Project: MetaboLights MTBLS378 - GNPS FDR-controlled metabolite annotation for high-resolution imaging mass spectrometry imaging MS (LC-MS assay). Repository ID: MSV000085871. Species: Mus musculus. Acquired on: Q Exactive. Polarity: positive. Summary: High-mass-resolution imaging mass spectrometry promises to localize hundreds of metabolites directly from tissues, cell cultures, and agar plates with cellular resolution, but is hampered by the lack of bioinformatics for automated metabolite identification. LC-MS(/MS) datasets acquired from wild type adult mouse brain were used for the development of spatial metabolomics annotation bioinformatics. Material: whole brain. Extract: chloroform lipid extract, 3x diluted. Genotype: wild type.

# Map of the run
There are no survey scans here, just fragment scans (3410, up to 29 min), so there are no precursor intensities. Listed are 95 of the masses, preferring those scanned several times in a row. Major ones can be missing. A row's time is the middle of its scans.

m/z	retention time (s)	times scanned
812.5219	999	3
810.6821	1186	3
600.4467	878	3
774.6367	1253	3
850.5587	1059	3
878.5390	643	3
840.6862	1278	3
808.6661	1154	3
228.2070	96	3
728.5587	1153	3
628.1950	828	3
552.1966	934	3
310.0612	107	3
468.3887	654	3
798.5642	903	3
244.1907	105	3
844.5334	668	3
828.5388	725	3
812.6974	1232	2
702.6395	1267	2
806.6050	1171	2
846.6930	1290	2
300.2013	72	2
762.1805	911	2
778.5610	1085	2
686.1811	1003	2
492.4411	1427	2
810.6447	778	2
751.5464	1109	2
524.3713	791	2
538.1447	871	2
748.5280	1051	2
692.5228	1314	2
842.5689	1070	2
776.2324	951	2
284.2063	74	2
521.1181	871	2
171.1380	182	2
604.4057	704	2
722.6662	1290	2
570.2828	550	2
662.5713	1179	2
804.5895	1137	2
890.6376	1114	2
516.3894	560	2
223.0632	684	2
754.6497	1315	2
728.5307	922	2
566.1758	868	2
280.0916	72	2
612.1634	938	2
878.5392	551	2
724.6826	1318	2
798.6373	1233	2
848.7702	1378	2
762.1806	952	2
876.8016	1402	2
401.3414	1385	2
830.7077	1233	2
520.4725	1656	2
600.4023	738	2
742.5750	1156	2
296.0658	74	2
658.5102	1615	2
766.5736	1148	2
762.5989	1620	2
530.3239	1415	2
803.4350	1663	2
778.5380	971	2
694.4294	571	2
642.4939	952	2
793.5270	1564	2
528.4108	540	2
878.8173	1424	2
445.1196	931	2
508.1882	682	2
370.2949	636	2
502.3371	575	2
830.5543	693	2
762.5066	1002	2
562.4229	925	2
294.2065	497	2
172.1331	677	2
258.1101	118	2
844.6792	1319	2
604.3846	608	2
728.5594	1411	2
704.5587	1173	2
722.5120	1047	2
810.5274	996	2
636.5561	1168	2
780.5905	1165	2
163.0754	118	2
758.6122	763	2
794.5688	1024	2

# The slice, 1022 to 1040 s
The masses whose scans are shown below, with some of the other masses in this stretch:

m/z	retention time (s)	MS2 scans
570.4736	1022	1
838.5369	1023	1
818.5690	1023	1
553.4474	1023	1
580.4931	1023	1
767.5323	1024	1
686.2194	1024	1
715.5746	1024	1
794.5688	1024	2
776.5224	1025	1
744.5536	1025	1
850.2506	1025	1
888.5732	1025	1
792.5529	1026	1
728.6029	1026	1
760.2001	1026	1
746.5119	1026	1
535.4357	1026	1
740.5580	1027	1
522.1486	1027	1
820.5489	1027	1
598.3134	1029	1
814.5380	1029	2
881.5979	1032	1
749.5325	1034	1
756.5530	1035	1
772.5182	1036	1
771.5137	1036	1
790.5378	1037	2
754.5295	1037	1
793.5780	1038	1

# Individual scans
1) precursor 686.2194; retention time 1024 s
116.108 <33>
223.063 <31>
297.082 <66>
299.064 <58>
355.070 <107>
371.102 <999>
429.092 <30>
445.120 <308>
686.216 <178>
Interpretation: Likely siloxane background ion. Estimated probability 0.95.

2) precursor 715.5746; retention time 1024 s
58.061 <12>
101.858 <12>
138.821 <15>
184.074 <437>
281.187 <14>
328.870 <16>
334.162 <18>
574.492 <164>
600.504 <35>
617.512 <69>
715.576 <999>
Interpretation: Fragments are those of a sphingomyelin. Mass fits SM 35:2;O2, C40H79N2O6P, as [M+H]+. Sum composition; the individual chains are not resolved.
Fragment ions:
  184.074: C5H15NO4P+
  715.576: C40H80N2O6P+ (precursor)

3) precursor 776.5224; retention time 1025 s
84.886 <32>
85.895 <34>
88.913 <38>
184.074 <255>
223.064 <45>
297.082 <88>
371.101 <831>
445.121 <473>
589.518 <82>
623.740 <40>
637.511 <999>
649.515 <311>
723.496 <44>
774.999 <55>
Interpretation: C44H75NO8P+; most likely C44H76NO9P as [M+H-H2O]+. No structure assigned. Estimated probability 0.79.
Fragment ions:
  184.074: C5H15NO4P+
  589.518: C38H69O4+
  723.496: C41H72O8P+ (loss of C3H3N)

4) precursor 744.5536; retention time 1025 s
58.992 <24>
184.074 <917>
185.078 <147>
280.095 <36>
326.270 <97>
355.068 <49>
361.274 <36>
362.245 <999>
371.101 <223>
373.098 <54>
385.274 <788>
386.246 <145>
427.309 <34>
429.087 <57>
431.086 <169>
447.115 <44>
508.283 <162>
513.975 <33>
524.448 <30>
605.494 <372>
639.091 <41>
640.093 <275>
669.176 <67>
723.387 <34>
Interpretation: Tentative composition C41H79NO8P+. Estimated probability 0.85.
Fragment ions:
  184.074: C5H15NO4P+
  326.270: C19H36NO3+
  605.494: C34H70O6P+

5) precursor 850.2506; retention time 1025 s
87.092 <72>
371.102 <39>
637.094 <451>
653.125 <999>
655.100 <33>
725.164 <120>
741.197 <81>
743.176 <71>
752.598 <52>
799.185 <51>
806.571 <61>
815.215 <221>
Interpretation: Neutral losses: H2O + NH3 to 815.215. Small ions: 87.092 C4H11N2+. Formula: undetermined. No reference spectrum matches.

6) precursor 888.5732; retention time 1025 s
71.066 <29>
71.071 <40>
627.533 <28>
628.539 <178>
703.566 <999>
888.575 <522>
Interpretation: phosphatidylserine; PS 44:8; C50H82NO10P; [M+H]+.
Fragment ions:
  628.539: C37H75NO4P+
  888.575: C50H83NO10P+ (precursor)

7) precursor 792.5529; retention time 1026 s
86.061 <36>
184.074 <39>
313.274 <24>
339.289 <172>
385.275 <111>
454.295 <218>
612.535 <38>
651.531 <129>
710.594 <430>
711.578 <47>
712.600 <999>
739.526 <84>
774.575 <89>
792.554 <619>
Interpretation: Tentative composition C45H79NO8P+. Much of the strong signal is not assigned to this ion.

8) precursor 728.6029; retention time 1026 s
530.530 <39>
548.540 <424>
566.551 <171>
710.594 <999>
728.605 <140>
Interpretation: C42H82NO8+; most likely C42H81NO8 as [M+H]+. No structure assigned. Estimated probability 0.97. Likely class: Sphingolipids.
Fragment ions:
  548.540: C36H70NO2+
  566.551: C36H72NO3+
  710.594: C42H80NO7+ (loss of H2O)
  728.605: C42H82NO8+ (precursor)

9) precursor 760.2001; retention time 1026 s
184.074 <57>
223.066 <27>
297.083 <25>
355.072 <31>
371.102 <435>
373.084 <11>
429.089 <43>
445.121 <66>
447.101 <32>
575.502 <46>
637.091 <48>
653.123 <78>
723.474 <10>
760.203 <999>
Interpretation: Likely siloxane background ion. A better scan would help confirm this. Estimated probability 0.93.

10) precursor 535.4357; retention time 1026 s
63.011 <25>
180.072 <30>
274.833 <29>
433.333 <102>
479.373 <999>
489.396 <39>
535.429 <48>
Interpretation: C33H59O5+; most likely C33H58O5 as [M+H]+. No structure assigned. Estimated probability 0.89. Likely class: Benzene and substituted derivatives. A better scan would help confirm this.
Fragment ions:
  433.333: C27H45O4+
  479.373: C29H51O5+ (loss of C4H8)

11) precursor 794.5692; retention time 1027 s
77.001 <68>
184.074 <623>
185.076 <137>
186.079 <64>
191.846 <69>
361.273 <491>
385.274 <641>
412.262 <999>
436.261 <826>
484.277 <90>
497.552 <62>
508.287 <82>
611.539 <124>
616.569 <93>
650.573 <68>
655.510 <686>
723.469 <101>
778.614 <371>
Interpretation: Tentative composition C45H81NO8P+. Estimated probability 0.82.
Fragment ions:
  184.074: C5H15NO4P+
  361.273: C23H37O3+
  611.539: C41H71O3+
  616.569: C40H74NO3+
  650.573: C40H76NO5+

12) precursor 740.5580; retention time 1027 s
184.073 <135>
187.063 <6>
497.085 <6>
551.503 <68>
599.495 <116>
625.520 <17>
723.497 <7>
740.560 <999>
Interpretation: ether phosphatidylcholine; PC O-34:4; C42H78NO7P; [M+H]+.
Fragment ions:
  184.073: C5H15NO4P+
  551.503: C35H67O4+
  740.560: C42H79NO7P+ (precursor)

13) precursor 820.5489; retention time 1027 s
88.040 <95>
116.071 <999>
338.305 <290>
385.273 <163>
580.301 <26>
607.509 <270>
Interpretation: A weak lead: PS O-40:7, C46H78NO9P, [M+H]+. Estimated probability 0.65.
Fragment ions:
  88.040: C3H6NO2+
  116.071: C5H10NO2+
  338.305: C21H40NO2+

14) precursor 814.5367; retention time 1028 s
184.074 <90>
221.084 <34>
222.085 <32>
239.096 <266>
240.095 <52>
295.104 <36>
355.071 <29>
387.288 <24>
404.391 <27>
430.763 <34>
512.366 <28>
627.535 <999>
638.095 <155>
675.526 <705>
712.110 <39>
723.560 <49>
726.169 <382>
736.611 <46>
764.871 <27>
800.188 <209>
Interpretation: Probably PE 40:6, C45H78NO8P, as [M+Na]+. Another ion of the same compound would help confirm this. Estimated probability 0.75.

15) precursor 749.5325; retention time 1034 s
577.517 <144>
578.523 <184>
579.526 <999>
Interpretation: C40H78O10P+; most likely C40H77O10P as [M+H]+. No structure assigned. Estimated probability 0.88. Likely class: Glycerophospholipids.

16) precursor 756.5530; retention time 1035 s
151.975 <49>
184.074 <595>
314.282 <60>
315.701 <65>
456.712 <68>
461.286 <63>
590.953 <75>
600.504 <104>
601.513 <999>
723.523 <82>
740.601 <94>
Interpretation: Level 3: PC 34:3 | C42H78NO8P | [M+H]+. Sum composition; the individual chains are not resolved.
Fragment ions:
  151.975: C2H3NO5P+
  184.074: C5H15NO4P+

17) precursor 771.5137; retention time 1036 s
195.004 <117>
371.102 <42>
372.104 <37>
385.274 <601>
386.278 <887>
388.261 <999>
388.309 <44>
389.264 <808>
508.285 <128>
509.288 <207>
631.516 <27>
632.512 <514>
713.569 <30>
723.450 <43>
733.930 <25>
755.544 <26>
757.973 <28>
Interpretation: Comes out with scan 15, and the two masses fit one molecule, C40H77O10P, as [M+H]+ there and [M+Na]+ here. So this ion is probably C40H77NaO10P+.

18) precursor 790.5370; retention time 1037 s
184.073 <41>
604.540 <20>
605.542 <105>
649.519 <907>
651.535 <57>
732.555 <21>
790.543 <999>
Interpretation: Lipid: PE 40:7 (C45H76NO8P, [M+H]+). Sum composition; the individual chains are not resolved.
Fragment ions:
  649.519: C43H69O4+
  651.535: C43H71O4+
  790.543: C45H77NO8P+ (precursor)

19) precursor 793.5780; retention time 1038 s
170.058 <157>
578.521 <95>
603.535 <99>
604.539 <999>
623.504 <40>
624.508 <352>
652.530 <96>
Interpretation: Tentative composition C42H83NO10P+. The selected precursor is its M+1 isotope peak. Estimated probability 0.63.

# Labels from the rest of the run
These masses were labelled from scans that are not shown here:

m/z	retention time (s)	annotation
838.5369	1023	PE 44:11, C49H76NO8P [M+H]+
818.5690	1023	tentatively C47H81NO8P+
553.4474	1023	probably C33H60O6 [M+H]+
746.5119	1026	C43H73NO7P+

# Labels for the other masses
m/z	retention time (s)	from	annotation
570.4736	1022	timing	probably [M+NH4]+ of the molecule that gives 553.4474 (C33H60O6)
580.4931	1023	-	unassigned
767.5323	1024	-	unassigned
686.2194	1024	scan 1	probably a siloxane background ion
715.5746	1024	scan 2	SM 35:2;O2, C40H79N2O6P [M+H]+
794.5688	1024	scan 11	tentatively C45H81NO8P+
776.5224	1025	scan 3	probably C44H76NO9P [M+H-H2O]+
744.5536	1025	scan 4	tentatively C41H79NO8P+
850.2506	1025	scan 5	unassigned
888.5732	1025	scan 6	PS 44:8, C50H82NO10P [M+H]+
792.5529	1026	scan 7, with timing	probably [M+H]+ of the molecule that gives 814.5380 (likely PE 40:6)
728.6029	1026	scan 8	probably C42H81NO8 [M+H]+
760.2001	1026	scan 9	probably a siloxane background ion
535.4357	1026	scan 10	probably C33H58O5 [M+H]+
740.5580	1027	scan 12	PC O-34:4, C42H78NO7P [M+H]+
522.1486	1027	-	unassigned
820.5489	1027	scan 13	tentatively PS O-40:7, C46H78NO9P [M+H]+
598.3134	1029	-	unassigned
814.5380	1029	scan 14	likely PE 40:6, C45H78NO8P [M+Na]+
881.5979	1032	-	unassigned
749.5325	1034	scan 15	probably C40H77O10P [M+H]+
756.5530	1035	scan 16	PC 34:3, C42H78NO8P [M+H]+
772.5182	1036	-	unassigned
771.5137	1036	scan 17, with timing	probably [M+Na]+ of the molecule that gives 749.5325 (C40H77O10P)
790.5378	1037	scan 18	PE 40:7, C45H76NO8P [M+H]+
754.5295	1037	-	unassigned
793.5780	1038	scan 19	perhaps an isotope peak of C42H83NO10P+

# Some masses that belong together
- At 1023 s, 2 masses probably come from one molecule, C33H60O6: 553.4474 [M+H]+ and 570.4736 [M+NH4]+.
- At 1029 s, 2 masses probably come from one molecule, likely PE 40:6 (C45H78NO8P): 814.5380 [M+Na]+ and 792.5529 [M+H]+.
- At 1034 s, 2 masses probably come from one molecule, C40H77O10P: 749.5325 [M+H]+ and 771.5137 [M+Na]+.